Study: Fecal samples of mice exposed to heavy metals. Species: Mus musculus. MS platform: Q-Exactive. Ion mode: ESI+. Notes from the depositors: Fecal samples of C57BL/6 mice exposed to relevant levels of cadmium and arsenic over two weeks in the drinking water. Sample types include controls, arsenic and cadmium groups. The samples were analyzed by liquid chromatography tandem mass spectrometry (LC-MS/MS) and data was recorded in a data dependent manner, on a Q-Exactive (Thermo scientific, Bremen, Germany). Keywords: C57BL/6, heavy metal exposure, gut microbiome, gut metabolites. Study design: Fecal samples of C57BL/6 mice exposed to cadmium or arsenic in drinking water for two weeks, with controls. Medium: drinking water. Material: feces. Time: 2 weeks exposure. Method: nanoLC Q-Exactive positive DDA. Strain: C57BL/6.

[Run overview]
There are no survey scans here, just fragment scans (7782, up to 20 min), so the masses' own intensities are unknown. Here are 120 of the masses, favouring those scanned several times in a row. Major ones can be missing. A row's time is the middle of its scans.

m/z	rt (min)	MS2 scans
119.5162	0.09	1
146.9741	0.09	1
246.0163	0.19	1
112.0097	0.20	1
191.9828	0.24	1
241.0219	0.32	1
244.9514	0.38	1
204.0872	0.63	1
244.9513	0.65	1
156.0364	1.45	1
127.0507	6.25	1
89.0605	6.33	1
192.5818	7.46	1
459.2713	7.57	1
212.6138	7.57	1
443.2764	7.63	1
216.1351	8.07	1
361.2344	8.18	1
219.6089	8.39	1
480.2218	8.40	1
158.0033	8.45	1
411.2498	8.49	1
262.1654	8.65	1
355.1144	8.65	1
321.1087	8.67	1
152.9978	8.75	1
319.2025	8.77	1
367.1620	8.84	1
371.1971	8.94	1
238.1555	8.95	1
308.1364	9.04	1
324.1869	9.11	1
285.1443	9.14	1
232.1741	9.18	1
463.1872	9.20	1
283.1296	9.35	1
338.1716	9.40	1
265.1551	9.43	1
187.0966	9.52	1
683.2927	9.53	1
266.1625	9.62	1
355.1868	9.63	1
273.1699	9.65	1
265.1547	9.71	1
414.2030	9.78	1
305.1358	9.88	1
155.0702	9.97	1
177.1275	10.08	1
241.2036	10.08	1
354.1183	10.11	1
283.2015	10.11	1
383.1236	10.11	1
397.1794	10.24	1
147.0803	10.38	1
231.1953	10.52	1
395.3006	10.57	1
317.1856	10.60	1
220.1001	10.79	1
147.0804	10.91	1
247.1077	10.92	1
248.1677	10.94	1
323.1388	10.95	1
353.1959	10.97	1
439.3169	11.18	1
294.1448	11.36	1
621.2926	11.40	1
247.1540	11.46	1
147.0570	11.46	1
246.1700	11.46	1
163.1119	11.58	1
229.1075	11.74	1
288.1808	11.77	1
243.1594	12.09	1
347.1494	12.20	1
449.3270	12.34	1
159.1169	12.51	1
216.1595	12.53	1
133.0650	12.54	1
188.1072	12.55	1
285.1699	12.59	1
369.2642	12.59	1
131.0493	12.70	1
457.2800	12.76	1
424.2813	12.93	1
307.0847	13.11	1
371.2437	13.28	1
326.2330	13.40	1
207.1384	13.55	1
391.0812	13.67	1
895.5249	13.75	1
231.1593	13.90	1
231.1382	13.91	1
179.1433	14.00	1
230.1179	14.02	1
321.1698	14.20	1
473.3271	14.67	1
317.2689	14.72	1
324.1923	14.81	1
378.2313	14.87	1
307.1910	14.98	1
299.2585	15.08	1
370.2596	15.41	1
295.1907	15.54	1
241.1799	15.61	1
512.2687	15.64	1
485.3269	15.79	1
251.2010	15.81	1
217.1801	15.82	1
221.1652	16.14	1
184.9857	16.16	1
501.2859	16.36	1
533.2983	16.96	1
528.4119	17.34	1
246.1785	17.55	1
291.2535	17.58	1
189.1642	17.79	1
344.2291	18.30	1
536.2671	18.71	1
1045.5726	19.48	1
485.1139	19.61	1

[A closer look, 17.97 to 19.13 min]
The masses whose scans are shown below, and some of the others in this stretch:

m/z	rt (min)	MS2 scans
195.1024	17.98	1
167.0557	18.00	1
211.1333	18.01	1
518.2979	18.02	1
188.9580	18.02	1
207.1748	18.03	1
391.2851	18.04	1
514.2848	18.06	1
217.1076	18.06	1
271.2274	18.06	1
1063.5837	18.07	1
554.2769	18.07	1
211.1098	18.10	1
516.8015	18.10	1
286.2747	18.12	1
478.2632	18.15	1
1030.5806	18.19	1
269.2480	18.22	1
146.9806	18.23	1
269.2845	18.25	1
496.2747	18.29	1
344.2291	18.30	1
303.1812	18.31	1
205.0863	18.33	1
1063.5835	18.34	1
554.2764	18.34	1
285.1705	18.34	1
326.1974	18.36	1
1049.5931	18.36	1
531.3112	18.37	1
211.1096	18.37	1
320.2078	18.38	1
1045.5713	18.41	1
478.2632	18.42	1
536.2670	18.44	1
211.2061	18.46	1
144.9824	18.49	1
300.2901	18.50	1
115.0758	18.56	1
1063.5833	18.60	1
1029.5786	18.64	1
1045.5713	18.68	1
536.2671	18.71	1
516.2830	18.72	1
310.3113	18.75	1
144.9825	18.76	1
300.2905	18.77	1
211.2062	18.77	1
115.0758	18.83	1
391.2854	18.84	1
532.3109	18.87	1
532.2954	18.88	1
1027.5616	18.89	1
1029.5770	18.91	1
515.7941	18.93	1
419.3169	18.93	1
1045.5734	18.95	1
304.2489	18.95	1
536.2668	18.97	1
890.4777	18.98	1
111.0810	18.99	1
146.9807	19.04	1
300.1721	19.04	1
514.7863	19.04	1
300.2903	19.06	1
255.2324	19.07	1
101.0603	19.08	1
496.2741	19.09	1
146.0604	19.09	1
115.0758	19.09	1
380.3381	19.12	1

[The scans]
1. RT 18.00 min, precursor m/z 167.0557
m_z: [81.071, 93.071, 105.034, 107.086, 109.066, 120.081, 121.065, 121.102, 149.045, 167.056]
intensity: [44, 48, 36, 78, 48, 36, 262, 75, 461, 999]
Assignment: Likely siloxane background ion. (p = 0.95)

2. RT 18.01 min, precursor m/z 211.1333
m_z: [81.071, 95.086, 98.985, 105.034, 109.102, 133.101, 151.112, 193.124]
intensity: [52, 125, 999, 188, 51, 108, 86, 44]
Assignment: C12H19O3+; most likely C12H18O3 as [M+H]+. No structure assigned. Some main peaks are unassigned, so the spectrum may be mixed.

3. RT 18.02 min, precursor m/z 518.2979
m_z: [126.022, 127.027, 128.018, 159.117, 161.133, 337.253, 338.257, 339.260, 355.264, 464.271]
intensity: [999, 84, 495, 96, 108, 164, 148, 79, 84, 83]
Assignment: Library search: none. No formula scored well. By mass alone: 161.133 C12H17+, 159.117 C12H15+.

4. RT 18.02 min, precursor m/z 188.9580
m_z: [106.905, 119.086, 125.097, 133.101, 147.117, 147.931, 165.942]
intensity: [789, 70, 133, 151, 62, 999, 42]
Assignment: Likely inorganic or metal-containing ion. This scan alone may not settle the call. (p = 0.78)

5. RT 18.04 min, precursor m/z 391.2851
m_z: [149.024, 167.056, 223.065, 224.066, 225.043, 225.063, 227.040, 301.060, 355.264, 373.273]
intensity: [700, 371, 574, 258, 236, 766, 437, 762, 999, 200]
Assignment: The ion is C24H39O4+. This scan alone may not settle the call. Some main peaks are unassigned, so the spectrum may be mixed.

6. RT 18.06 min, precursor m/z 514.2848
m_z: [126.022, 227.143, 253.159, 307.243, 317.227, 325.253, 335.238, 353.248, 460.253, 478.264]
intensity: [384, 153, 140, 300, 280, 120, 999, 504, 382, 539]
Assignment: Tentatively 7-oxo-taurodeoxycholate, CC(CCC(=O)NCCS(=O)(=O)O)C1CCC2C3C(=O)CC4CC(O)CCC4(C)C3CC(O)C12C (C26H43NO7S, [M+H]+). (p = 0.69). Likely class: Steroids and steroid derivatives.
Chance of each structure for C26H43NO7S [M+H]+:
  7-oxo-taurodeoxycholate, CC(CCC(=O)NCCS(=O)(=O)O)C1CCC2C3C(=O)CC4CC(O)CCC4(C)C3CC(O)C12C: 0.69
  something else: 0.31
Peak assignments:
  m/z 126.022 C2H8NO3S+
  m/z 227.143 C16H19O+
  m/z 253.159 C18H21O+
  m/z 307.243 C23H31+
  m/z 317.227 C24H29+
  m/z 325.253 C23H33O+
  m/z 335.238 C24H31O+
  m/z 353.248 C24H33O2+
  m/z 460.253 C26H38NO4S+
  m/z 478.264 C26H40NO5S+

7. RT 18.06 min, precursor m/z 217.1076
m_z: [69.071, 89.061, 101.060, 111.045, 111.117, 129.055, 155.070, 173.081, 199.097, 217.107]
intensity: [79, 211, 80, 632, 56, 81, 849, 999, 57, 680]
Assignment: Tentatively Lactone G (AA-DEG), O=C1CCCCC(=O)OCCOCCO1 (C10H16O5, [M+H]+). This scan alone may not settle the call. (p = 0.58).
Chance of each structure for C10H16O5 [M+H]+:
  Lactone G (AA-DEG), O=C1CCCCC(=O)OCCOCCO1: 0.58
  something else: 0.42
Peak assignments:
  m/z 69.071 C5H9+
  m/z 89.061 C4H9O2+
  m/z 101.060 C5H9O2+
  m/z 111.045 C6H7O2+
  m/z 111.117 C8H15+
  m/z 129.055 C6H9O3+
  m/z 155.070 C8H11O3+
  m/z 173.081 C8H13O4+
  m/z 199.097 C10H15O4+
  m/z 217.107 precursor

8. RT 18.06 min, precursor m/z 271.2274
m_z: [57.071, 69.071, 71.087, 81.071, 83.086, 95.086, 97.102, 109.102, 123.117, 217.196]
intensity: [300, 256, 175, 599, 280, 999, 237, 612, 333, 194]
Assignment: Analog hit: 8-hydroxy-8-(3-octyloxiran-2-yl)octanoic acid | CCCCCCCCC1OC1C(O)CCCCCCC(=O)O | [M+H]+ | delta -44.0262 | -C2H4O. Formula C16H30O3, [M+H]+. The scaffold is a hypothesis.
Peak assignments:
  m/z 57.071 C4H9+
  m/z 69.071 C5H9+
  m/z 71.087 C5H11+
  m/z 81.071 C6H9+
  m/z 83.086 C6H11+
  m/z 95.086 C7H11+
  m/z 97.102 C7H13+
  m/z 109.102 C8H13+
  m/z 123.117 C9H15+
  m/z 217.196 C16H25+

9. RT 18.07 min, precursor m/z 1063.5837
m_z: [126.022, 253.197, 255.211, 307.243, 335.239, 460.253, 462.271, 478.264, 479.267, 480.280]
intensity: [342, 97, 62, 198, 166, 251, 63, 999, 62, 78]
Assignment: Best ion formula, uncertain: C52H91N2O16S2+. (p = 0.66). Likely class: Steroids and steroid derivatives.
Peak assignments:
  m/z 126.022 C2H8NO3S+
  m/z 253.197 C19H25+
  m/z 255.211 C19H27+
  m/z 460.253 C26H38NO4S+
  m/z 480.280 C26H42NO5S+

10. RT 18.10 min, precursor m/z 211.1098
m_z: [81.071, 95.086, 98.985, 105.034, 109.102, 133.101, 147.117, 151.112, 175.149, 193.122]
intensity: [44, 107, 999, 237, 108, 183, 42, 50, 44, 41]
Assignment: Tentatively Di-n-butyl phosphate, CCCCOP(=O)(O)OCCCC or a related isomer (C8H19O4P, [M+H]+). (p = 0.52). Likely class: Organic phosphoric acids and derivatives.
Chance of each structure for C8H19O4P [M+H]+:
  Di-n-butyl phosphate, CCCCOP(=O)(O)OCCCC: 0.37
  something else: 0.63
Peak assignments:
  m/z 81.071 C6H9+
  m/z 95.086 C7H11+
  m/z 98.985 H4O4P+
  m/z 109.102 C8H13+

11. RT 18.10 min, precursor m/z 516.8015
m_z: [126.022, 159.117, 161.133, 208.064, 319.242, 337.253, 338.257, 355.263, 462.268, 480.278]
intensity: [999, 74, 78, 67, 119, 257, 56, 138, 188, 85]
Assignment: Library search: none. No formula scored well. By mass alone: 161.133 C12H17+, 159.117 C12H15+.

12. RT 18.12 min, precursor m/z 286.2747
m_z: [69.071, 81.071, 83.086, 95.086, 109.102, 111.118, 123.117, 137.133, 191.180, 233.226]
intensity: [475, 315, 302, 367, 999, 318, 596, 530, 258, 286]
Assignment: C17H36NO2+; most likely C17H32O2 as [M+NH4]+. No structure assigned. (p = 0.95).
Peak assignments:
  m/z 69.071 C5H9+
  m/z 81.071 C6H9+
  m/z 83.086 C6H11+
  m/z 95.086 C7H11+
  m/z 109.102 C8H13+
  m/z 111.118 C8H15+
  m/z 123.117 C9H15+
  m/z 137.133 C10H17+
  m/z 191.180 C14H23+

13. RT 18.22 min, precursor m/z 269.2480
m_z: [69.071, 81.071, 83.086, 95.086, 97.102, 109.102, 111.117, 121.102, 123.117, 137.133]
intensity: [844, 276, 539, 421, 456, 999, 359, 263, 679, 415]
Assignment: C17H33O2+; most likely C17H32O2 as [M+H]+. No structure assigned. (p = 0.86).
Chance of each structure for C17H32O2 [M+H]+:
  CC(O)CC1C(C)(O)CCC2C(C)(C)CCCC21C: 0.16
  something else: 0.84
Peak assignments:
  m/z 69.071 C5H9+
  m/z 81.071 C6H9+
  m/z 83.086 C6H11+
  m/z 95.086 C7H11+
  m/z 97.102 C7H13+
  m/z 109.102 C8H13+
  m/z 111.117 C8H15+
  m/z 121.102 C9H13+
  m/z 123.117 C9H15+
  m/z 137.133 C10H17+

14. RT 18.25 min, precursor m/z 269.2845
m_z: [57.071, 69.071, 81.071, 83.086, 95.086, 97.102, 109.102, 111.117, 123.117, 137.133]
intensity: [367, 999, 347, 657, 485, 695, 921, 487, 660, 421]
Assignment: C18H37O+; most likely C18H36O as [M+H]+. No structure assigned. (p = 0.92).
Peak assignments:
  m/z 57.071 C4H9+
  m/z 69.071 C5H9+
  m/z 81.071 C6H9+
  m/z 83.086 C6H11+
  m/z 95.086 C7H11+
  m/z 97.102 C7H13+
  m/z 109.102 C8H13+
  m/z 111.117 C8H15+
  m/z 123.117 C9H15+
  m/z 137.133 C10H17+

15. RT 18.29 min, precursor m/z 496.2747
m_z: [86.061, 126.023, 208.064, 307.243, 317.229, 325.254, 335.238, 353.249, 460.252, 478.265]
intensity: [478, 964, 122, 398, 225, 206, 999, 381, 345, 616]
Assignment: The ion is C26H42NO6S+. (p = 0.99). Likely class: Steroids and steroid derivatives.
Peak assignments:
  m/z 86.061 C4H8NO+
  m/z 126.023 C2H8NO3S+
  m/z 208.064 C7H14NO4S+
  m/z 307.243 C23H31+
  m/z 317.229 C24H29+
  m/z 325.254 C23H33O+
  m/z 335.238 C24H31O+
  m/z 353.249 C24H33O2+
  m/z 460.252 C26H38NO4S+
  m/z 478.265 C26H40NO5S+

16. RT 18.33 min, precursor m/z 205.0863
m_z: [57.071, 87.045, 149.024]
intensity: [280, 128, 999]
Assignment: The ion is C12H13O3+. (p = 1.00).
Peak assignments:
  m/z 57.071 C4H9+
  m/z 87.045 C4H7O2+
  m/z 149.024 C8H5O3+

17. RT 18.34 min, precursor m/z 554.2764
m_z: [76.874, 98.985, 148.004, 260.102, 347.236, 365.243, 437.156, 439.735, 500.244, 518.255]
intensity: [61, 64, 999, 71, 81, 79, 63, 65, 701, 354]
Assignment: C26H45NNaO8S+; most likely C26H45NO8S as [M+Na]+. No structure assigned. (p = 0.93). Likely class: Steroids and steroid derivatives.
Chance of each structure for C26H45NO8S [M+Na]+:
  CC(CC(O)C(=O)NCCS(=O)(=O)O)C1CCC2C3C(O)CC4CC(O)CCC4(C)C3CC(O)C12C: 0.11
  CC(CCC(=O)NCCS(=O)(=O)O)C1CCC2(O)C3C(O)CC4CC(O)CC(O)C4(C)C3CCC12C: 0.04
  something else: 0.85

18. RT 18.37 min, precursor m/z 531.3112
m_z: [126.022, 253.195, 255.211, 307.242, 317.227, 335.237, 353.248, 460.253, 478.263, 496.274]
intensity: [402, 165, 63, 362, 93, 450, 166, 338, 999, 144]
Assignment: C26H47N2O7S+; most likely C26H43NO7S as [M+NH4]+. No structure assigned. (p = 0.98). Likely class: Steroids and steroid derivatives.
Peak assignments:
  m/z 126.022 C2H8NO3S+
  m/z 253.195 C19H25+
  m/z 255.211 C19H27+
  m/z 460.253 C26H38NO4S+
  m/z 478.263 C26H40NO5S+
  m/z 496.274 C26H42NO6S+

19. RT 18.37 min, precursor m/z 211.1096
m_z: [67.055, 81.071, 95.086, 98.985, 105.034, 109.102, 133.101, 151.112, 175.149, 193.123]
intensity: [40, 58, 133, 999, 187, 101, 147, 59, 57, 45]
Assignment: Tentatively Di-n-butyl phosphate, CCCCOP(=O)(O)OCCCC or a related isomer (C8H19O4P, [M+H]+). (p = 0.52). Likely class: Organic phosphoric acids and derivatives.
Chance of each structure for C8H19O4P [M+H]+:
  Di-n-butyl phosphate, CCCCOP(=O)(O)OCCCC: 0.38
  something else: 0.62
Peak assignments:
  m/z 67.055 C5H7+
  m/z 81.071 C6H9+
  m/z 95.086 C7H11+
  m/z 98.985 H4O4P+
  m/z 109.102 C8H13+

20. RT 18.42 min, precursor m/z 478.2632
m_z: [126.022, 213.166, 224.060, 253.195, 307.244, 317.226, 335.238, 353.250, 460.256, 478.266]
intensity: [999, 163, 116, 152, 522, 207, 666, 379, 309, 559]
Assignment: The ion is C26H40NO5S+. (p = 1.00). Likely class: Steroids and steroid derivatives.
Peak assignments:
  m/z 126.022 C2H8NO3S+
  m/z 213.166 C16H21+
  m/z 224.060 C7H14NO5S+
  m/z 253.195 C19H25+
  m/z 307.244 C23H31+
  m/z 335.238 C24H31O+
  m/z 353.250 C24H33O2+
  m/z 478.266 precursor

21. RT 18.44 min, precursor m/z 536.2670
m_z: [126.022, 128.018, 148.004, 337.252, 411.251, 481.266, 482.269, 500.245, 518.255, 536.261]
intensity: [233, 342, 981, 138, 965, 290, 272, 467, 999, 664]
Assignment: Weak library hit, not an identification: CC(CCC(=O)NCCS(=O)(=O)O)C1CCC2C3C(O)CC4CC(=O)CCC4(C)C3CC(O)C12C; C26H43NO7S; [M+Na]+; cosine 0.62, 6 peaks. Formula candidates: C26H43NNaO7S+, score 0.41.

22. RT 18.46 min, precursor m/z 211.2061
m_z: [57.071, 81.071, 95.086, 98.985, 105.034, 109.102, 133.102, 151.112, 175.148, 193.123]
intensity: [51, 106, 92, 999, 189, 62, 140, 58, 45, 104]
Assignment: Best ion formula, uncertain: C14H27O+. The call may need more than this one scan. Some main peaks are unassigned, so the spectrum may be mixed.

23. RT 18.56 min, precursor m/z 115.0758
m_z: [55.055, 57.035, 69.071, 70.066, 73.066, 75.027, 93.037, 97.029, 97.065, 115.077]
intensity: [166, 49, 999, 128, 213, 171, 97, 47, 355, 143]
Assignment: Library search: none. No formula scored well. Mass differences fit H2O to 97.065, C2H2O to 73.066, CH2O2 to 69.071, C2H4O2 to 55.055. By mass alone: 97.065 C6H9O+, 73.066 C4H9O+, 69.071 C5H9+.

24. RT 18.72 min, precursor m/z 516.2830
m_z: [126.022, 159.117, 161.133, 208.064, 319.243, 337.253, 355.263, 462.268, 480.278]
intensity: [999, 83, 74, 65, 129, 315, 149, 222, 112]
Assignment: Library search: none. No formula scored well. By mass alone: 161.133 C12H17+, 159.117 C12H15+.

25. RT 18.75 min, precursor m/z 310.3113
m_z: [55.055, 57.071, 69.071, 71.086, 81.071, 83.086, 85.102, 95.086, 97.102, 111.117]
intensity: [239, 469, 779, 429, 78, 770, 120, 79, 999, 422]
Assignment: The ion is C20H40NO+. (p = 1.00).
Peak assignments:
  m/z 55.055 C4H7+
  m/z 57.071 C4H9+
  m/z 69.071 C5H9+
  m/z 71.086 C5H11+
  m/z 81.071 C6H9+
  m/z 83.086 C6H11+
  m/z 85.102 C6H13+
  m/z 95.086 C7H11+
  m/z 97.102 C7H13+
  m/z 111.117 C8H15+

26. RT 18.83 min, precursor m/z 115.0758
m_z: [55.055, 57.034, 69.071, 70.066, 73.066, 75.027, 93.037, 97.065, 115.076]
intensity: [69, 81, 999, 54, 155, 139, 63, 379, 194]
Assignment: C6H11O2+; most likely C6H10O2 as [M+H]+. No structure assigned. (p = 0.98).
Chance of each structure for C6H10O2 [M+H]+:
  hex-4-enoic acid, CC=CCCC(=O)O: 0.07
  4-methyl-4-pentenoic acid, C=C(C)CCC(=O)O: 0.05
  Hexane-2,5-dione, CC(=O)CCC(C)=O: 0.05
  something else: 0.83
Peak assignments:
  m/z 55.055 C4H7+
  m/z 57.034 C3H5O+
  m/z 69.071 C5H9+
  m/z 73.066 C4H9O+
  m/z 97.065 C6H9O+
  m/z 115.076 precursor

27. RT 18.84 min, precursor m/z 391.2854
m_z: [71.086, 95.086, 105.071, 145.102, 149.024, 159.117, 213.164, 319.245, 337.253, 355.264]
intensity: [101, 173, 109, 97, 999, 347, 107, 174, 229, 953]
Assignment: The ion is C24H39O4+. (p = 1.00).
Peak assignments:
  m/z 71.086 C5H11+
  m/z 95.086 C7H11+
  m/z 105.071 C8H9+
  m/z 145.102 C11H13+
  m/z 149.024 C8H5O3+
  m/z 159.117 C12H15+
  m/z 213.164 C16H21+
  m/z 337.253 C24H33O+
  m/z 355.264 C24H35O2+

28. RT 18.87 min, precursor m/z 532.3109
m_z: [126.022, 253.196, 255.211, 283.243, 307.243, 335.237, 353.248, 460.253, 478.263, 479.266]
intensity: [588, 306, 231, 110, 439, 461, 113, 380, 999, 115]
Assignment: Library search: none. Formula candidates: C30H46NO5S+, score 0.37.

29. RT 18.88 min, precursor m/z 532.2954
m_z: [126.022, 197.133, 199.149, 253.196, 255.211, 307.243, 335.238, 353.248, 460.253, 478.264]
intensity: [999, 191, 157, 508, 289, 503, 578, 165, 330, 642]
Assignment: C26H46NO8S+; most likely C26H45NO8S as [M+H]+. No structure assigned. (p = 0.90). Likely class: Steroids and steroid derivatives.
Chance of each structure for C26H45NO8S [M+H]+:
  CC(CC(O)C(=O)NCCS(=O)(=O)O)C1CCC2C3C(O)CC4CC(O)CCC4(C)C3CC(O)C12C: 0.45
  CC(CC(O)C(=O)NCCS(=O)(=O)O)C1CC(O)C2C3C(O)CC4CC(O)CCC4(C)C3CCC12C: 0.07
  something else: 0.48
Peak assignments:
  m/z 126.022 C2H8NO3S+
  m/z 197.133 C15H17+
  m/z 199.149 C15H19+
  m/z 253.196 C19H25+
  m/z 255.211 C19H27+
  m/z 307.243 C23H31+
  m/z 335.238 C24H31O+
  m/z 353.248 C24H33O2+
  m/z 460.253 C26H38NO4S+
  m/z 478.264 C26H40NO5S+

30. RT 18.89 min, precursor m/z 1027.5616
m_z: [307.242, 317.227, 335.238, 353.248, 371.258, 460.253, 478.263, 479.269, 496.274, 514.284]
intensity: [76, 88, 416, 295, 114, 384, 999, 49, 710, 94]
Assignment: The ion is C52H87N2O14S2+. (p = 0.97). Likely class: Steroids and steroid derivatives.
Peak assignments:
  m/z 371.258 C20H39N2S2+
  m/z 460.253 C26H38NO4S+

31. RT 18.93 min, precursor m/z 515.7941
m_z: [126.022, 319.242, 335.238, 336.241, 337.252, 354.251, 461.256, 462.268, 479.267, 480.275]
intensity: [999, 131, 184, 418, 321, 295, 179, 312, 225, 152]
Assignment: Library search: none. No formula scored well.

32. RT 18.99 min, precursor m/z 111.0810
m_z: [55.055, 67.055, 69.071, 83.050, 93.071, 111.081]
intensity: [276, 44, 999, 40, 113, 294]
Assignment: The ion is C7H11O+. This scan alone may not settle the call. (p = 0.92).
Peak assignments:
  m/z 55.055 C4H7+
  m/z 67.055 C5H7+
  m/z 69.071 C5H9+
  m/z 83.050 C5H7O+
  m/z 93.071 C7H9+
  m/z 111.081 precursor

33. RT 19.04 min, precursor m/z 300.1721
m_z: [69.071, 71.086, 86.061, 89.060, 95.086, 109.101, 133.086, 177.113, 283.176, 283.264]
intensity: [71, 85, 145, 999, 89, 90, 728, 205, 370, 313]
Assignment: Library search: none. No formula scored well. By mass alone: 109.101 C8H13+, 95.086 C7H11+, 89.060 C4H9O2+, 86.061 C4H8NO+, 71.086 C5H11+, 69.071 C5H9+. Possible markers: 89.060 (polyethylene glycol unit).

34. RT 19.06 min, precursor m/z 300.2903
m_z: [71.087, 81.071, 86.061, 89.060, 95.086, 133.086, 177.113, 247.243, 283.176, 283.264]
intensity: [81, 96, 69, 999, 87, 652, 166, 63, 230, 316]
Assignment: The ion is C18H38NO2+. (p = 1.00).
Peak assignments:
  m/z 71.087 C5H11+
  m/z 81.071 C6H9+
  m/z 86.061 C4H8NO+
  m/z 95.086 C7H11+
  m/z 247.243 C18H31+
  m/z 283.264 C18H35O2+

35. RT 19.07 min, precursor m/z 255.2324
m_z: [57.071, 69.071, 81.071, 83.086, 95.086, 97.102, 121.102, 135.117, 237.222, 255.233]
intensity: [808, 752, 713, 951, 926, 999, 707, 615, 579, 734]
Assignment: The ion is C16H31O2+. (p = 1.00). Likely class: Fatty Acyls.
Peak assignments:
  m/z 57.071 C4H9+
  m/z 69.071 C5H9+
  m/z 81.071 C6H9+
  m/z 83.086 C6H11+
  m/z 95.086 C7H11+
  m/z 97.102 C7H13+
  m/z 121.102 C9H13+
  m/z 135.117 C10H15+
  m/z 237.222 C16H29O+
  m/z 255.233 precursor

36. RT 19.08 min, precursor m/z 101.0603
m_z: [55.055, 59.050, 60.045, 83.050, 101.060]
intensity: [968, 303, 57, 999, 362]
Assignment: C5H9O2+; most likely C5H8O2 as [M+H]+. No structure assigned. (p = 1.00). Likely class: Lactones.
Chance of each structure for C5H8O2 [M+H]+:
  Gamma-Valerolactone, CC1CCC(=O)O1: 0.27
  4-ethyloxetan-2-one, CCC1CC(=O)O1: 0.04
  5-valerolactone, O=C1CCCCO1: 0.04
  pent-2-enoic acid, CCC=CC(=O)O: 0.04
  something else: 0.61
Peak assignments:
  m/z 55.055 C4H7+
  m/z 59.050 C3H7O+
  m/z 83.050 C5H7O+
  m/z 101.060 precursor

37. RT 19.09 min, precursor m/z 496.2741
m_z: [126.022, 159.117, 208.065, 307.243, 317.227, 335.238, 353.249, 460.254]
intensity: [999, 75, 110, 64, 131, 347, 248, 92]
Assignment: C26H42NO6S+; most likely C26H41NO6S as [M+H]+. No structure assigned. (p = 0.83). Likely class: Steroids and steroid derivatives.
Peak assignments:
  m/z 126.022 C2H8NO3S+
  m/z 159.117 C12H15+
  m/z 208.065 C7H14NO4S+
  m/z 307.243 C23H31+
  m/z 317.227 C24H29+
  m/z 335.238 C24H31O+
  m/z 353.249 C24H33O2+
  m/z 460.254 C26H38NO4S+

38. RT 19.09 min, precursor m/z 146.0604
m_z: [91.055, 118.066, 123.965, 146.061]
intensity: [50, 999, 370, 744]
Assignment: The ion is C9H8NO+. (p = 1.00).
Peak assignments:
  m/z 91.055 C7H7+
  m/z 118.066 C8H8N+
  m/z 146.061 precursor

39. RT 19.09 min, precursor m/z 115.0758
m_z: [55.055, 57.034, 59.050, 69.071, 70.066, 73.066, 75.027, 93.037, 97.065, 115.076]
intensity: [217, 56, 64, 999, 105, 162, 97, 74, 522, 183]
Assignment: Ion C6H11O2+; neutral C6H10O2, RDBE 2; structure open.
Peak assignments:
  m/z 55.055 C4H7+
  m/z 57.034 C3H5O+
  m/z 59.050 C3H7O+
  m/z 69.071 C5H9+
  m/z 73.066 C4H9O+
  m/z 97.065 C6H9O+
  m/z 115.076 precursor

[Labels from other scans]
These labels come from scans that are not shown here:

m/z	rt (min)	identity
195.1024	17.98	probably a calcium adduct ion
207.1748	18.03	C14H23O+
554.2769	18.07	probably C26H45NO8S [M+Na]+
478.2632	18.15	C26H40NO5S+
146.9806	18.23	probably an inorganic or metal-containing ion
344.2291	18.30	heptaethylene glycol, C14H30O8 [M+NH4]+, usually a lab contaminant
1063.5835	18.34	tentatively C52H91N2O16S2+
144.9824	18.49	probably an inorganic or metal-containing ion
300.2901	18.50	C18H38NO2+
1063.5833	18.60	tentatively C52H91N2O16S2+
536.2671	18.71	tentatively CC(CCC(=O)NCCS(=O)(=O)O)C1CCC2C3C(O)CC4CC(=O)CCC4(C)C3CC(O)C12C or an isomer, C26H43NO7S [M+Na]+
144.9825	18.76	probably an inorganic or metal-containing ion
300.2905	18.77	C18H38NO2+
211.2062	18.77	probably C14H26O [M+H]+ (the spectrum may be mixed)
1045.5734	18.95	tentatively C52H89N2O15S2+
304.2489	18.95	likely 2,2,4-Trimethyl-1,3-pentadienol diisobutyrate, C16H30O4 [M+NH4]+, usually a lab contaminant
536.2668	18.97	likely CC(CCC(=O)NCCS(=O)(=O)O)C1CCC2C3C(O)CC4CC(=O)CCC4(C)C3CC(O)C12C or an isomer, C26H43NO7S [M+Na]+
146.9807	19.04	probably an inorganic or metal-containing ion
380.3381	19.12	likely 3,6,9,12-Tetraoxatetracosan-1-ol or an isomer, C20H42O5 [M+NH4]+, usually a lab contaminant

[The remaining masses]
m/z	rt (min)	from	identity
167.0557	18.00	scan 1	probably a siloxane background ion
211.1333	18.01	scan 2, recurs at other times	probably C12H18O3 [M+H]+ (the spectrum may be mixed) (perhaps background, or a peak's tail)
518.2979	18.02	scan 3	unassigned
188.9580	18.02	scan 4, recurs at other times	probably an inorganic or metal-containing ion (perhaps background, or a peak's tail)
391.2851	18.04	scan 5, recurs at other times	probably C24H39O4+ (the spectrum may be mixed) (perhaps background, or a peak's tail)
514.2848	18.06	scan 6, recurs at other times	tentatively 7-oxo-taurodeoxycholate, C26H43NO7S [M+H]+ (perhaps background, or a peak's tail)
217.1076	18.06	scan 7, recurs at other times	tentatively Lactone G (AA-DEG), C10H16O5 [M+H]+, usually a lab contaminant (perhaps background, or a peak's tail)
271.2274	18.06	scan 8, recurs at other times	probably C16H30O3 [M+H]+ (perhaps background, or a peak's tail)
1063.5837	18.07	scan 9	tentatively C52H91N2O16S2+
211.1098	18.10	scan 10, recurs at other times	tentatively Di-n-butyl phosphate or an isomer, C8H19O4P [M+H]+, usually a lab contaminant (perhaps background, or a peak's tail)
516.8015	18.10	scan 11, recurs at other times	unassigned (perhaps background, or a peak's tail)
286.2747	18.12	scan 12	probably C17H32O2 [M+NH4]+
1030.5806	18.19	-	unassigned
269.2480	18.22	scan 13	probably C17H32O2 [M+H]+
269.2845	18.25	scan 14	probably C18H36O [M+H]+
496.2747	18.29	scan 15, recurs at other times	C26H42NO6S+ (perhaps background, or a peak's tail)
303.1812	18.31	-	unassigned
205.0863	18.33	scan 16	C12H13O3+
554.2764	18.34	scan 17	probably C26H45NO8S [M+Na]+
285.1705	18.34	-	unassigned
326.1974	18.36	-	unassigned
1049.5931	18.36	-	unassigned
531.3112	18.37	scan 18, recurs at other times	probably C26H43NO7S [M+NH4]+ (perhaps background, or a peak's tail)
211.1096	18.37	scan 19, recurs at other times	tentatively Di-n-butyl phosphate or an isomer, C8H19O4P [M+H]+, usually a lab contaminant (perhaps background, or a peak's tail)
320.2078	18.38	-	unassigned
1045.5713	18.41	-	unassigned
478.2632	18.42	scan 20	C26H40NO5S+
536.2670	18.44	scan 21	unassigned
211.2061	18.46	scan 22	tentatively C14H27O+ (the spectrum may be mixed)
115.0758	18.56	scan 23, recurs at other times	unassigned (perhaps background, or a peak's tail)
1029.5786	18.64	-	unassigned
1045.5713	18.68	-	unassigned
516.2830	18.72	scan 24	unassigned
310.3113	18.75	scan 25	C20H40NO+
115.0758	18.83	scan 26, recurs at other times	probably C6H10O2 [M+H]+ (perhaps background, or a peak's tail)
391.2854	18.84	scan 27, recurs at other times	C24H39O4+ (perhaps background, or a peak's tail)
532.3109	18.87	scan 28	unassigned
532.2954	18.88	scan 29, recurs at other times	probably C26H45NO8S [M+H]+ (perhaps background, or a peak's tail)
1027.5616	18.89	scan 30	C52H87N2O14S2+
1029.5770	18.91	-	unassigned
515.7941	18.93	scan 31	unassigned
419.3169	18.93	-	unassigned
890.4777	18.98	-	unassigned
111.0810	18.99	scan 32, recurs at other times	probably C7H11O+ (perhaps background, or a peak's tail)
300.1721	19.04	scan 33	unassigned
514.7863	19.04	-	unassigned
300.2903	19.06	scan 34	C18H38NO2+
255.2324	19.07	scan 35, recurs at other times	C16H31O2+ (perhaps background, or a peak's tail)
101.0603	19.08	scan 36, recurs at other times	probably C5H8O2 [M+H]+ (perhaps background, or a peak's tail)
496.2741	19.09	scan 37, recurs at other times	probably C26H41NO6S [M+H]+ (perhaps background, or a peak's tail)
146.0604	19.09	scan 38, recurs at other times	C9H8NO+ (perhaps background, or a peak's tail)
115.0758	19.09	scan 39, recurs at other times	C6H11O2+ (perhaps background, or a peak's tail)